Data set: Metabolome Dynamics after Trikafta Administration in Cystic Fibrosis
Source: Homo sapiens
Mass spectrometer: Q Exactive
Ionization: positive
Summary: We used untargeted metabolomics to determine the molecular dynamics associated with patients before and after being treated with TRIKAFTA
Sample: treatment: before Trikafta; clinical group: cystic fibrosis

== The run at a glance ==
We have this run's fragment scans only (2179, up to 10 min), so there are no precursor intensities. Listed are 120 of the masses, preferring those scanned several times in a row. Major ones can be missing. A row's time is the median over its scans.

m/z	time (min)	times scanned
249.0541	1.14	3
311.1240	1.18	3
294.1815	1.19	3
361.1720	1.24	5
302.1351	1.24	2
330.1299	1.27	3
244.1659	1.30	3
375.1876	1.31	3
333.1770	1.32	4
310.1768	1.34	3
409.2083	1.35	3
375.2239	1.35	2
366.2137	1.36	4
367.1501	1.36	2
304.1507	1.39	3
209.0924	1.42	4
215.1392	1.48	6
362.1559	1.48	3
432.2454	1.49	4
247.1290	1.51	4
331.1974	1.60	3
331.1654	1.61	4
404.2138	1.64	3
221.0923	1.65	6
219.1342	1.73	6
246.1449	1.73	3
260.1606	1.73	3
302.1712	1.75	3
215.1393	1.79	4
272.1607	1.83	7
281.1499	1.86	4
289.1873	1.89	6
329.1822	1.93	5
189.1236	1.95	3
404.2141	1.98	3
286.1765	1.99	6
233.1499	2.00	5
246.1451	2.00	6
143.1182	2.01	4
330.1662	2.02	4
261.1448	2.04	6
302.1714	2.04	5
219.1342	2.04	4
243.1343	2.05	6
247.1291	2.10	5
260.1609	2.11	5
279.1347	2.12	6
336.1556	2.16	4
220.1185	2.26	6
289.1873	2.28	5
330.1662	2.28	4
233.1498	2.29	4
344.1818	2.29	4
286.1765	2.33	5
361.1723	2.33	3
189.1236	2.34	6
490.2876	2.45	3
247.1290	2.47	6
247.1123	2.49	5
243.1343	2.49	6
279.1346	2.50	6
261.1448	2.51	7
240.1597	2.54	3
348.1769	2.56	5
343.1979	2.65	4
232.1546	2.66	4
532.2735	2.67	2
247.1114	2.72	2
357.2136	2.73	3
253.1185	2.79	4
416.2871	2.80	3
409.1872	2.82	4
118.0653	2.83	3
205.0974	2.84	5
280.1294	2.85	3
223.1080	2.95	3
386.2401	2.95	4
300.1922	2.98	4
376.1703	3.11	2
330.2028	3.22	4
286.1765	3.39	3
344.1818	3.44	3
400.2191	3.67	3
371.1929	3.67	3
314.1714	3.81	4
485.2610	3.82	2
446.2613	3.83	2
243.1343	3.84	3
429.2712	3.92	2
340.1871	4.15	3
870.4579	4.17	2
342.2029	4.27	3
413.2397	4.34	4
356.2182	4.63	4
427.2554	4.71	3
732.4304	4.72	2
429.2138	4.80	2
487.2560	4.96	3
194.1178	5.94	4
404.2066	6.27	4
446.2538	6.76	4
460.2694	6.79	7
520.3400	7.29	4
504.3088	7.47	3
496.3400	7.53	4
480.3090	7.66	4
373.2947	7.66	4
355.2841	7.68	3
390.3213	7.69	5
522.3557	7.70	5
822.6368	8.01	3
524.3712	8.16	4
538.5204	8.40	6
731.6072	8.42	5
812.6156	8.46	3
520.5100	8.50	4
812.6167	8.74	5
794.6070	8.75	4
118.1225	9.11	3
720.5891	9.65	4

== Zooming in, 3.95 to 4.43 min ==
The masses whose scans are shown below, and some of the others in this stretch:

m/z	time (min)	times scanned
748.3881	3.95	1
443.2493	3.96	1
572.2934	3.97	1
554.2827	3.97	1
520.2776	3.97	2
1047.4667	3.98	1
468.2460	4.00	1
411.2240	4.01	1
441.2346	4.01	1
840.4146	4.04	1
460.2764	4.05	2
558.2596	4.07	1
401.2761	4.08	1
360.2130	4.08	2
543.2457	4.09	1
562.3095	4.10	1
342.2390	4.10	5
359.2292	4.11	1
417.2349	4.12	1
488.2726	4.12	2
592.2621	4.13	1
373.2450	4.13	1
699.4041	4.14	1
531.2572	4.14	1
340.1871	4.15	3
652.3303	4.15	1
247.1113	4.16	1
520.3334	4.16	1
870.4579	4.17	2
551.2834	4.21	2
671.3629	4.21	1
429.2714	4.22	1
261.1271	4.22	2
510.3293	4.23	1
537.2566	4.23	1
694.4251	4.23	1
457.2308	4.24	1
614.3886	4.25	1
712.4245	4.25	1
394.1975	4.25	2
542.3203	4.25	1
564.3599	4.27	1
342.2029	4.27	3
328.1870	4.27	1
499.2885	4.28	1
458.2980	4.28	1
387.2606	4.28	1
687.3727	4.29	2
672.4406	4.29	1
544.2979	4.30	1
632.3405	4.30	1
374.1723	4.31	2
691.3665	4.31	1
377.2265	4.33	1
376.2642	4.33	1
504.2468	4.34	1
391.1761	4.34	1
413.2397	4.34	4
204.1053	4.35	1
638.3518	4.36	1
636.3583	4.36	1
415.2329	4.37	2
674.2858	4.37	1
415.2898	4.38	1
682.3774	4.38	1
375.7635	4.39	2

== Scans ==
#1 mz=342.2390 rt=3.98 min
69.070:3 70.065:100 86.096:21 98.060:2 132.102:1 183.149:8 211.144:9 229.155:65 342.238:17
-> [M+H]+ of diprotin A (C17H31N3O4); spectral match. CCC(C)C(N)C(=O)N1CCCC1C(=O)NC(C(=O)O)C(C)CC Regioisomers cannot be ruled out by MS2. Belongs to Organic acids and derivatives / Carboxylic acids and derivatives.
Peaks:
- 342.238 = precursor
- 229.155 = C11H21N2O3+
- 211.144 = C11H19N2O2+
- 183.149 = C10H19N2O+
- 132.102 = C6H14NO2+
- 98.060 = C5H8NO+
- 86.096 = C5H12N+
- 70.065 = C4H8N+
- 69.070 = C5H9+

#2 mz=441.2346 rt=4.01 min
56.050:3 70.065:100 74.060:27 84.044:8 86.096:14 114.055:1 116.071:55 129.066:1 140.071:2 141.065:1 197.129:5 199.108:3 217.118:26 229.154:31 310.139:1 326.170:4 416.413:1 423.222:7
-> C20H33N4O7+; most likely C20H32N4O7 as [M+H]+. No structure assigned.
Peaks:
- 423.222 = C20H31N4O6+ loss of H2O
- 326.170 = C15H24N3O5+
- 229.154 = C11H21N2O3+
- 217.118 = C9H17N2O4+
- 197.129 = C10H17N2O2+
- 116.071 = C5H10NO2+
- 86.096 = C5H12N+
- 84.044 = C4H6NO+
- 74.060 = C3H8NO+
- 70.065 = C4H8N+

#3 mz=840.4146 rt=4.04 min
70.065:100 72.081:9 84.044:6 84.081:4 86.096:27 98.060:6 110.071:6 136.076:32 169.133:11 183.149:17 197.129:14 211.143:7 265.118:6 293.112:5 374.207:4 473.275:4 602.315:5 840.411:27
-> Small ions: 136.076 C8H10NO+, 110.071 C5H8N3+, 98.060 C5H8NO+, 86.096 C5H12N+, 84.044 C4H6NO+, 72.081 C4H10N+, 70.065 C4H8N+.

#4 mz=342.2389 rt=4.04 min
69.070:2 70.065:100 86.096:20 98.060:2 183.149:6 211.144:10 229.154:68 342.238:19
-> [M+H]+ of diprotin A (C17H31N3O4); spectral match. C(=O)(NC(C(=O)O)C(C)CC)C1CCCN1C(=O)C(N)C(C)CC Isomers are not excluded. Compound class: Organic acids and derivatives / Carboxylic acids and derivatives.
Peaks:
- 342.238 = precursor
- 229.154 = C11H21N2O3+
- 211.144 = C11H19N2O2+
- 183.149 = C10H19N2O+
- 98.060 = C5H8NO+
- 86.096 = C5H12N+
- 70.065 = C4H8N+
- 69.070 = C5H9+

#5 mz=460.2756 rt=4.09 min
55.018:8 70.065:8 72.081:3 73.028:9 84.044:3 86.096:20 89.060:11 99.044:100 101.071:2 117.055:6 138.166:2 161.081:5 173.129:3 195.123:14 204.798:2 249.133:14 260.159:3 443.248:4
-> C19H42NO11+; most likely C19H38O11 as [M+NH4]+. No structure assigned.
Peaks:
- 249.133 = C11H21O6+
- 195.123 = C8H19O5+
- 161.081 = C7H13O4+
- 117.055 = C5H9O3+
- 99.044 = C5H7O2+
- 89.060 = C4H9O2+
- 73.028 = C3H5O2+
- 55.018 = C3H3O+
Possible structures for C19H38O11 [M+NH4]+ (probability):
- 0.20 O=C(O)CCOCCOCCOCCOCCOCCOCCOCCOCCO
- 0.15 O=C(CCOCCOCCOCCOCCO)OCCOCCOCCOCCO (in silico)
- 0.65 none of these

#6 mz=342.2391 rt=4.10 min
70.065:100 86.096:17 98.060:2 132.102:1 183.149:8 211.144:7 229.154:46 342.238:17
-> Level 2: diprotin A | C17H31N3O4 | [M+H]+ | C(=O)(NC(C(=O)O)C(C)CC)C1CCCN1C(=O)C(N)C(C)CC No standard was run, so an isomer is possible. Compound class: Organic acids and derivatives > Carboxylic acids and derivatives.
Peaks:
- 342.238 = precursor
- 229.154 = C11H21N2O3+
- 211.144 = C11H19N2O2+
- 183.149 = C10H19N2O+
- 132.102 = C6H14NO2+
- 98.060 = C5H8NO+
- 86.096 = C5H12N+
- 70.065 = C4H8N+

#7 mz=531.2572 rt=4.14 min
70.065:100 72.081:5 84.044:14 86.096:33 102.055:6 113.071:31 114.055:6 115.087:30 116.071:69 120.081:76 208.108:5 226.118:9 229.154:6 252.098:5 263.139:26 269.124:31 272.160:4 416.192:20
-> Small ions: 120.081 C8H10N+, 116.071 C5H10NO2+, 115.087 C5H11N2O+, 114.055 C5H8NO2+, 113.071 C5H9N2O+, 102.055 C4H8NO2+, 86.096 C5H12N+, 84.044 C4H6NO+, 72.081 C4H10N+, 70.065 C4H8N+.

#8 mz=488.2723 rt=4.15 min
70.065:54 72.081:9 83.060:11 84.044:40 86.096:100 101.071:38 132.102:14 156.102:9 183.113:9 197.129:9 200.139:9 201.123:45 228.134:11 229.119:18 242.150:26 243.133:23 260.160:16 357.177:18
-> C21H38N5O8+; most likely C21H37N5O8 as [M+H]+. No structure assigned.
Peaks:
- 357.177 = C15H25N4O6+
- 260.160 = C11H22N3O4+
- 242.150 = C11H20N3O3+
- 229.119 = C10H17N2O4+
- 228.134 = C10H18N3O3+
- 201.123 = C9H17N2O3+
- 200.139 = C9H18N3O2+
- 197.129 = C10H17N2O2+
- 183.113 = C9H15N2O2+
- 156.102 = C8H14NO2+
- 132.102 = C6H14NO2+
- 101.071 = C4H9N2O+
- 86.096 = C5H12N+
- 84.044 = C4H6NO+
- 83.060 = C4H7N2+
- 72.081 = C4H10N+
- 70.065 = C4H8N+

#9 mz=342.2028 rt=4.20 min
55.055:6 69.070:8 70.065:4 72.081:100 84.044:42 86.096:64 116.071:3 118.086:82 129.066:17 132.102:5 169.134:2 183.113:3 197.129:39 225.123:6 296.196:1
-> Composition C16H28N3O5+; not identified further. Likely class: Polypeptides.
Peaks:
- 225.123 = C11H17N2O3+
- 197.129 = C10H17N2O2+
- 132.102 = C6H14NO2+
- 129.066 = C5H9N2O2+
- 118.086 = C5H12NO2+
- 86.096 = C5H12N+
- 84.044 = C4H6NO+
- 72.081 = C4H10N+
- 70.065 = C4H8N+
- 69.070 = C5H9+
- 55.055 = C4H7+
Possible structures (probability):
- 0.11 Glu-Ile-Val, CCC(C)C(NC(=O)C(N)CCC(=O)O)C(=O)NC(C(=O)O)C(C)C as [M+H-H2O]+
- 0.09 CCC(C)C(NC(=O)C1CCC(=O)N1)C(=O)NC(C(=O)O)C(C)C as [M+H]+ (in silico)
- 0.80 none of these

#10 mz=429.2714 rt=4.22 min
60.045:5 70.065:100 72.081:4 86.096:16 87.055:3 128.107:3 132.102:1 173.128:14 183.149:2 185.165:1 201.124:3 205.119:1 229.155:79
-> C20H37N4O6+; most likely C20H36N4O6 as [M+H]+. No structure assigned.
Peaks:
- 229.155 = C11H21N2O3+
- 173.128 = C8H17N2O2+
- 86.096 = C5H12N+
- 70.065 = C4H8N+
- 60.045 = C2H6NO+
Possible structures for C20H36N4O6 [M+H]+ (probability):
- 0.09 CCC(C)C(NC(=O)C1CCCN1C(=O)C(NC(=O)C(N)C(C)O)C(C)C)C(=O)O (in silico)
- 0.03 CC(C)CC(NC(=O)C1CCCN1C(=O)C(NC(=O)C(N)C(C)O)C(C)C)C(=O)O (in silico)
- 0.88 none of these

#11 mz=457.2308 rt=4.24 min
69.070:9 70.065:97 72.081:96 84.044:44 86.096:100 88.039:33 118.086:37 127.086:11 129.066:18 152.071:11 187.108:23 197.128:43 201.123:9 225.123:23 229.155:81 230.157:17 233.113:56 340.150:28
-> C20H33N4O8+; most likely C20H32N4O8 as [M+H]+. No structure assigned. Likely class: Polypeptides.
Peaks:
- 340.150 = C15H22N3O6+
- 233.113 = C9H17N2O5+
- 229.155 = C11H21N2O3+
- 225.123 = C11H17N2O3+
- 201.123 = C9H17N2O3+
- 197.128 = C10H17N2O2+
- 187.108 = C8H15N2O3+
- 152.071 = C8H10NO2+
- 129.066 = C5H9N2O2+
- 127.086 = C6H11N2O+
- 118.086 = C5H12NO2+
- 88.039 = C3H6NO2+
- 86.096 = C5H12N+
- 84.044 = C4H6NO+
- 72.081 = C4H10N+
- 70.065 = C4H8N+
- 69.070 = C5H9+
Possible structures for C20H32N4O8 [M+H]+ (probability):
- 0.15 CCC(C)C(NC(=O)C1CCC(=O)N1)C(=O)NC(CC(=O)O)C(=O)NC(C(=O)O)C(C)C (in silico)
- 0.85 none of these

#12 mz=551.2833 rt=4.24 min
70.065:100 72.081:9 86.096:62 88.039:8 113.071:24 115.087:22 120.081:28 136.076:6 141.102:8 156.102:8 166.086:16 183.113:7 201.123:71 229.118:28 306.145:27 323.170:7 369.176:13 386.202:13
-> C25H39N6O8+; most likely C25H38N6O8 as [M+H]+. No structure assigned. Likely class: Polypeptides.
Peaks:
- 369.176 = C16H25N4O6+
- 306.145 = C15H20N3O4+
- 229.118 = C10H17N2O4+
- 201.123 = C9H17N2O3+
- 183.113 = C9H15N2O2+
- 166.086 = C9H12NO2+
- 156.102 = C8H14NO2+
- 141.102 = C7H13N2O+
- 136.076 = C8H10NO+
- 120.081 = C8H10N+
- 115.087 = C5H11N2O+
- 113.071 = C5H9N2O+
- 88.039 = C3H6NO2+
- 86.096 = C5H12N+
- 72.081 = C4H10N+
- 70.065 = C4H8N+

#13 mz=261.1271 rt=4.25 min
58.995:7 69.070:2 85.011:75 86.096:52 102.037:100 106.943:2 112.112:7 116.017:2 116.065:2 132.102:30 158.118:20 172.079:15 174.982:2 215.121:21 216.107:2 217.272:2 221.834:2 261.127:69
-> C11H21N2O3S+; most likely C11H20N2O3S as [M+H]+. No structure assigned. Likely class: Carboxylic acids and derivatives.
Peaks:
- 261.127 = precursor
- 215.121 = C10H19N2OS+ loss of CH2O2
- 172.079 = C8H14NOS+ loss of C3H7NO2
- 158.118 = C8H16NO2+
- 132.102 = C6H14NO2+
- 112.112 = C7H14N+
- 102.037 = C4H8NS+
- 86.096 = C5H12N+
- 85.011 = C4H5S+
- 58.995 = C2H3S+

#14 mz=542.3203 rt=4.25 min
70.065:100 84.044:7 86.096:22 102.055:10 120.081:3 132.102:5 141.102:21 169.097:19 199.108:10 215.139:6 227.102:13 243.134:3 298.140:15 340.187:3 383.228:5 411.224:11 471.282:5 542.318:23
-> C25H44N5O8+; most likely C25H43N5O8 as [M+H]+. No structure assigned.
Peaks:
- 542.318 = precursor
- 471.282 = C22H39N4O7+ loss of C3H5NO
- 411.224 = C19H31N4O6+
- 383.228 = C18H31N4O5+
- 298.140 = C13H20N3O5+
- 227.102 = C10H15N2O4+
- 215.139 = C10H19N2O3+
- 199.108 = C9H15N2O3+
- 169.097 = C8H13N2O2+
- 141.102 = C7H13N2O+
- 132.102 = C6H14NO2+
- 102.055 = C4H8NO2+
- 86.096 = C5H12N+
- 84.044 = C4H6NO+
- 70.065 = C4H8N+

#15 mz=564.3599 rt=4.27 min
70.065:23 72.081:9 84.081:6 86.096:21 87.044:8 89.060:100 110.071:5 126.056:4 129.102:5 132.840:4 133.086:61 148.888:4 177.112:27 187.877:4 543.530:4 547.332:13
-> Composition C24H54NO13+; not identified further. Likely class: Organooxygen compounds.
Peaks:
- 547.332 = C24H51O13+ loss of NH3
- 177.112 = C8H17O4+
- 133.086 = C6H13O3+
- 89.060 = C4H9O2+
- 87.044 = C4H7O2+

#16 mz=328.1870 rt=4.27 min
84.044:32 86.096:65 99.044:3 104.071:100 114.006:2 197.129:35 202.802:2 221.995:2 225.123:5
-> Tentative composition C15H26N3O5+.
Peaks:
- 225.123 = C11H17N2O3+
- 197.129 = C10H17N2O2+
- 104.071 = C4H10NO2+
- 86.096 = C5H12N+
- 84.044 = C4H6NO+
Possible structures for C15H25N3O5 [M+H]+ (probability):
- 0.06 COC(=O)C(C)NC(=O)C(CC(C)C)NC(=O)C1CCC(=O)N1 (in silico)
- 0.06 CCC(C)C(NC(=O)C1CCC(=O)N1)C(=O)NC(C)C(=O)OC (in silico)
- 0.05 CC(C)CC(NC(=O)C1CCC(=O)N1)C(=O)NC(C)(C)C(=O)O (in silico)
- 0.03 CCOC(=O)CNC(=O)C(CC(C)C)NC(=O)C1CCC(=O)N1
- 0.80 none of these

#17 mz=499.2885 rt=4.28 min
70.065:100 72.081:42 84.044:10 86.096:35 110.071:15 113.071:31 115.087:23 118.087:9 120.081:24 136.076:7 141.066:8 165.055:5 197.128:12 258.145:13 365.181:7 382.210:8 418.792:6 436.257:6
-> Small ions: 141.066 C6H9N2O2+, 136.076 C8H10NO+, 120.081 C8H10N+, 118.087 C5H12NO2+, 115.087 C5H11N2O+, 113.071 C5H9N2O+, 110.071 C5H8N3+, 86.096 C5H12N+, 84.044 C4H6NO+, 72.081 C4H10N+, 70.065 C4H8N+.

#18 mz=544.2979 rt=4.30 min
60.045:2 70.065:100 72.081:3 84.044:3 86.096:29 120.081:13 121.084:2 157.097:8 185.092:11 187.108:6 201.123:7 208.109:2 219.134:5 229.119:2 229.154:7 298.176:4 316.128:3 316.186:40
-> C24H42N5O9+; most likely C24H41N5O9 as [M+H]+. No structure assigned.
Peaks:
- 316.186 = C14H26N3O5+
- 229.154 = C11H21N2O3+
- 219.134 = C9H19N2O4+
- 201.123 = C9H17N2O3+
- 187.108 = C8H15N2O3+
- 185.092 = C8H13N2O3+
- 157.097 = C7H13N2O2+
- 120.081 = C8H10N+
- 86.096 = C5H12N+
- 70.065 = C4H8N+

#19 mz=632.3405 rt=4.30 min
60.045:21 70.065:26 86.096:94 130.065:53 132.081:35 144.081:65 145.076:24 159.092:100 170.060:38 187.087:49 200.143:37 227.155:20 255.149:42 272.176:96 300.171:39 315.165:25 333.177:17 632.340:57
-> C30H46N7O8+; most likely C30H45N7O8 as [M+H]+. No structure assigned. Likely class: Polypeptides.
Peaks:
- 632.340 = precursor
- 333.177 = C13H25N4O6+
- 300.171 = C17H22N3O2+
- 272.176 = C16H22N3O+
- 255.149 = C16H19N2O+
- 227.155 = C15H19N2+
- 200.143 = C14H18N+
- 187.087 = C11H11N2O+
- 170.060 = C11H8NO+
- 159.092 = C10H11N2+
- 145.076 = C9H9N2+
- 144.081 = C10H10N+
- 132.081 = C9H10N+
- 130.065 = C9H8N+
- 86.096 = C5H12N+
- 70.065 = C4H8N+
- 60.045 = C2H6NO+

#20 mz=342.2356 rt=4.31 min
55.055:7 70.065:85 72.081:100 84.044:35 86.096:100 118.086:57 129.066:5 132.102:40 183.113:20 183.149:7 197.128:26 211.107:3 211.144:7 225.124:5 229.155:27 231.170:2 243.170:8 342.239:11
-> Small ions: 132.102 C6H14NO2+, 118.086 C5H12NO2+, 86.096 C5H12N+, 84.044 C4H6NO+, 72.081 C4H10N+, 70.065 C4H8N+, 55.055 C4H7+.

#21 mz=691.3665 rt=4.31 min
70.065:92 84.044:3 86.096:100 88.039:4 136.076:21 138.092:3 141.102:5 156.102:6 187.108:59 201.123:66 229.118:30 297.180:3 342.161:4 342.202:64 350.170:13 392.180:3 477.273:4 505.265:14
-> C33H51N6O10+; most likely C33H50N6O10 as [M+H]+. No structure assigned. Likely class: Polypeptides.
Peaks:
- 505.265 = C25H37N4O7+
- 350.170 = C17H24N3O5+
- 342.202 = C16H28N3O5+
- 229.118 = C10H17N2O4+
- 201.123 = C9H17N2O3+
- 187.108 = C8H15N2O3+
- 156.102 = C8H14NO2+
- 141.102 = C7H13N2O+
- 136.076 = C8H10NO+
- 86.096 = C5H12N+
- 70.065 = C4H8N+

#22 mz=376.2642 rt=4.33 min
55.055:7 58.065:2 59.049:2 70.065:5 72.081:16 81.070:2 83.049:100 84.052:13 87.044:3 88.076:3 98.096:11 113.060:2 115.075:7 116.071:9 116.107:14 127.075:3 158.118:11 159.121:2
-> Small ions: 158.118 C8H16NO2+, 116.107 C6H14NO+, 116.071 C5H10NO2+, 115.075 C6H11O2+, 98.096 C6H12N+, 83.049 C5H7O+, 72.081 C4H10N+, 55.055 C4H7+. Candidate ion formulas, none certain: C26H34NO+ 0.19.

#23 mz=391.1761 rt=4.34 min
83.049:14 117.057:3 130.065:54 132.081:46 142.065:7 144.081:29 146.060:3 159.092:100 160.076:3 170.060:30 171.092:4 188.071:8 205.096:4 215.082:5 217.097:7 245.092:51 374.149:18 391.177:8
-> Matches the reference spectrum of H-trp-trp-oh. Formula C22H22N4O3, ion [M+H]+, structure c1(CC(NC(=O)C(N)Cc2c[nH]c3ccccc23)C(=O)O)c[nH]c2ccccc12. (Carboxylic acids and derivatives).
Peaks:
- 391.177 = precursor
- 374.149 = C22H20N3O3+ loss of NH3
- 245.092 = C13H13N2O3+
- 217.097 = C12H13N2O2+
- 215.082 = C12H11N2O2+
- 188.071 = C11H10NO2+ (*C(Cc1c[nH]c2ccccc12)C(=O)O)
- 171.092 = C11H11N2+
- 170.060 = C11H8NO+
- 159.092 = C10H11N2+ tryptophan immonium
- 146.060 = C9H8NO+
- 144.081 = C10H10N+
- 142.065 = C10H8N+
- 132.081 = C9H10N+ (*Cc1c[nH]c2ccccc12)
- 130.065 = C9H8N+ indolylmethyl (quinolinium)

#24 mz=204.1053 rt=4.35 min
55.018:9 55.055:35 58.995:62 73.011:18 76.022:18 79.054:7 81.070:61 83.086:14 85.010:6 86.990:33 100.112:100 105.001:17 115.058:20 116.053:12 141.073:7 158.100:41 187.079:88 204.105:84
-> Composition C9H18NO2S+; not identified further. Likely class: Carboxylic acids and derivatives.
Peaks:
- 204.105 = precursor
- 187.079 = C9H15O2S+ loss of NH3
- 158.100 = C8H16NS+ loss of CH2O2
- 141.073 = C8H13S+ loss of CH5NO2
- 116.053 = C5H10NS+ loss of C4H8O2
- 115.058 = C6H11S+ loss of C3H7NO2
- 105.001 = C3H5O2S+ loss of C6H13N
- 100.112 = C6H14N+
- 86.990 = C3H3OS+
- 85.010 = C4H5S+
- 83.086 = C6H11+
- 81.070 = C6H9+
- 79.054 = C6H7+
- 76.022 = C2H6NS+
- 73.011 = C3H5S+
- 58.995 = C2H3S+
- 55.055 = C4H7+
- 55.018 = C3H3O+

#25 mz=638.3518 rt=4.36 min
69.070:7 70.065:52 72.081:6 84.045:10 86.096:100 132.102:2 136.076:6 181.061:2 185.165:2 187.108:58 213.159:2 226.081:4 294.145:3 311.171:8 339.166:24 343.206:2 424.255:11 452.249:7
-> C29H48N7O9+; most likely C29H47N7O9 as [M+H]+. No structure assigned. Likely class: Polypeptides.
Peaks:
- 452.249 = C21H34N5O6+
- 187.108 = C8H15N2O3+
- 136.076 = C8H10NO+
- 86.096 = C5H12N+
- 84.045 = C4H6NO+
- 72.081 = C4H10N+
- 70.065 = C4H8N+
- 69.070 = C5H9+
Possible structures for C29H47N7O9 [M+H]+ (probability):
- 0.17 CCC(C)C(NC(=O)C(CC(N)=O)NC(=O)C1CCC(=O)N1)C(=O)NC(C(=O)N1CCCC1C(=O)NC(C)C(=O)O)C(C)CC (in silico)
- 0.83 none of these

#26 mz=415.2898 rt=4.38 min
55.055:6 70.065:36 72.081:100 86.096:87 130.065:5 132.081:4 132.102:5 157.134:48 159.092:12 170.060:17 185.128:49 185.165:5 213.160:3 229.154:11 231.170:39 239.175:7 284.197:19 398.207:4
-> C20H39N4O5+; most likely C20H38N4O5 as [M+H]+. No structure assigned. Likely class: Polypeptides.
Peaks:
- 284.197 = C14H26N3O3+
- 239.175 = C13H23N2O2+
- 231.170 = C11H23N2O3+
- 229.154 = C11H21N2O3+
- 185.165 = C10H21N2O+
- 185.128 = C9H17N2O2+
- 170.060 = C11H8NO+
- 159.092 = C10H11N2+
- 157.134 = C8H17N2O+
- 132.102 = C6H14NO2+
- 130.065 = C9H8N+
- 86.096 = C5H12N+
- 72.081 = C4H10N+
- 70.065 = C4H8N+
- 55.055 = C4H7+
Possible structures for C20H38N4O5 [M+H]+ (probability):
- 0.07 CCC(C)C(NC(=O)C(NC(=O)C(NC(=O)C(C)N)C(C)CC)C(C)C)C(=O)O (in silico)
- 0.03 CCC(C)C(NC(=O)C(C)N)C(=O)NC(C(=O)NC(CC(C)C)C(=O)O)C(C)C (in silico)
- 0.90 none of these

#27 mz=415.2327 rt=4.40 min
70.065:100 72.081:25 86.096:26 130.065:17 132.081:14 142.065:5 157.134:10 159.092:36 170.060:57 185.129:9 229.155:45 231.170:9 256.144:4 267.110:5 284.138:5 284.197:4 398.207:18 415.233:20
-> C22H31N4O4+; most likely C22H30N4O4 as [M+H]+. No structure assigned.
Peaks:
- 415.233 = precursor
- 398.207 = C22H28N3O4+ loss of NH3
- 284.197 = C14H26N3O3+
- 256.144 = C15H18N3O+
- 231.170 = C11H23N2O3+
- 229.155 = C11H21N2O3+
- 185.129 = C9H17N2O2+
- 170.060 = C11H8NO+
- 159.092 = C10H11N2+
- 157.134 = C8H17N2O+
- 142.065 = C10H8N+
- 132.081 = C9H10N+
- 130.065 = C9H8N+
- 86.096 = C5H12N+
- 72.081 = C4H10N+
- 70.065 = C4H8N+
Possible structures for C22H30N4O4 [M+H]+ (probability):
- 0.49 CCC(C)C(NC(=O)C1CCCN1C(=O)C(N)Cc1c[nH]c2ccccc12)C(=O)O
- 0.05 CC(C)CC(NC(=O)C1CCCN1C(=O)C(N)Cc1c[nH]c2ccccc12)C(=O)O
- 0.46 none of these

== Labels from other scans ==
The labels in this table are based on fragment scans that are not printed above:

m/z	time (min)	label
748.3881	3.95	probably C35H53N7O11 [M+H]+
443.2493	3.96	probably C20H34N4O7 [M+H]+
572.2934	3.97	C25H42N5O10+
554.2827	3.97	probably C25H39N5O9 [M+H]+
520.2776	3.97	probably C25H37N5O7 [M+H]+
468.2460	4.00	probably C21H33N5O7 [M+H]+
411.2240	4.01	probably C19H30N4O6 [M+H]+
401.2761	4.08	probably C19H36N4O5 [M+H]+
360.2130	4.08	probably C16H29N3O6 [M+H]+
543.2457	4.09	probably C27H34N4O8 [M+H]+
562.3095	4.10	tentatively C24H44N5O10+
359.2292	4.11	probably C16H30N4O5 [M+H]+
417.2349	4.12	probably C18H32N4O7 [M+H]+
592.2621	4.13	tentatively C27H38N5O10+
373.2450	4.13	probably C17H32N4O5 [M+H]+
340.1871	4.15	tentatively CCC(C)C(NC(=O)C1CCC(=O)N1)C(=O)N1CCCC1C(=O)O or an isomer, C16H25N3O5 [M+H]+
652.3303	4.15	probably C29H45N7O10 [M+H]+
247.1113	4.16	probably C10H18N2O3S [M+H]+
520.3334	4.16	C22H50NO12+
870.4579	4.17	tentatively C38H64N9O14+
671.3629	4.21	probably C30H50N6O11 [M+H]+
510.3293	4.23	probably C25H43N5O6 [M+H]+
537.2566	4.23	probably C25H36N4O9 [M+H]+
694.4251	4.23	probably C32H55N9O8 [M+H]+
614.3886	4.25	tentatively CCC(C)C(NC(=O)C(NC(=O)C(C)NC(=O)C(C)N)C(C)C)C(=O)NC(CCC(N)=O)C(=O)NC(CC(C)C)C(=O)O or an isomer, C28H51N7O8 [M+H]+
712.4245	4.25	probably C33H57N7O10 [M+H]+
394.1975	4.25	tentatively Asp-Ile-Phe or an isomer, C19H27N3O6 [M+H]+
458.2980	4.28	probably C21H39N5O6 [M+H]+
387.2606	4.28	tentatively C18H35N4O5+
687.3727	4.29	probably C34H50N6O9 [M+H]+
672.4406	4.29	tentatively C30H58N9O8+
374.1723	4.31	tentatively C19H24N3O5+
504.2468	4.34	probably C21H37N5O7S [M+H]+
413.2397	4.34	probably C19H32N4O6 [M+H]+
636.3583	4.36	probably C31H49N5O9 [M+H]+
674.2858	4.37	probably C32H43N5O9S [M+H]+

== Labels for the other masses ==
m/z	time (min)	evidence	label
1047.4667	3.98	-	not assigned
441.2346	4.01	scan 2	probably C20H32N4O7 [M+H]+
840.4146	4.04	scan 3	not assigned
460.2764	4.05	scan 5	probably C19H38O11 [M+NH4]+
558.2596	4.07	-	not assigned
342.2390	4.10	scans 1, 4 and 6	putatively diprotin A or an isomer, C17H31N3O4 [M+H]+
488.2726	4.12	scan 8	probably C21H37N5O8 [M+H]+
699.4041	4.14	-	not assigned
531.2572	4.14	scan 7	not assigned
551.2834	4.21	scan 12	probably C25H38N6O8 [M+H]+
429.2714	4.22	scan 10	probably C20H36N4O6 [M+H]+
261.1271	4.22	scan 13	probably C11H20N2O3S [M+H]+
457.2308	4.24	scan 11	probably C20H32N4O8 [M+H]+
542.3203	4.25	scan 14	probably C25H43N5O8 [M+H]+
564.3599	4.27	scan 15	C24H54NO13+
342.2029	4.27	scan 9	C16H28N3O5+
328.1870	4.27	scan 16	tentatively C15H26N3O5+
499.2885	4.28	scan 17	not assigned
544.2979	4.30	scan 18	probably C24H41N5O9 [M+H]+
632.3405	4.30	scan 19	probably C30H45N7O8 [M+H]+
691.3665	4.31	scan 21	probably C33H50N6O10 [M+H]+
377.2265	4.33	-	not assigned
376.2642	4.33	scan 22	not assigned
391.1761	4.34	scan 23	putatively H-trp-trp-oh, C22H22N4O3 [M+H]+
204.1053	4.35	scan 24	C9H18NO2S+
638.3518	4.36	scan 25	probably C29H47N7O9 [M+H]+
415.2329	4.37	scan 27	probably C22H30N4O4 [M+H]+
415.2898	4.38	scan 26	probably C20H38N4O5 [M+H]+
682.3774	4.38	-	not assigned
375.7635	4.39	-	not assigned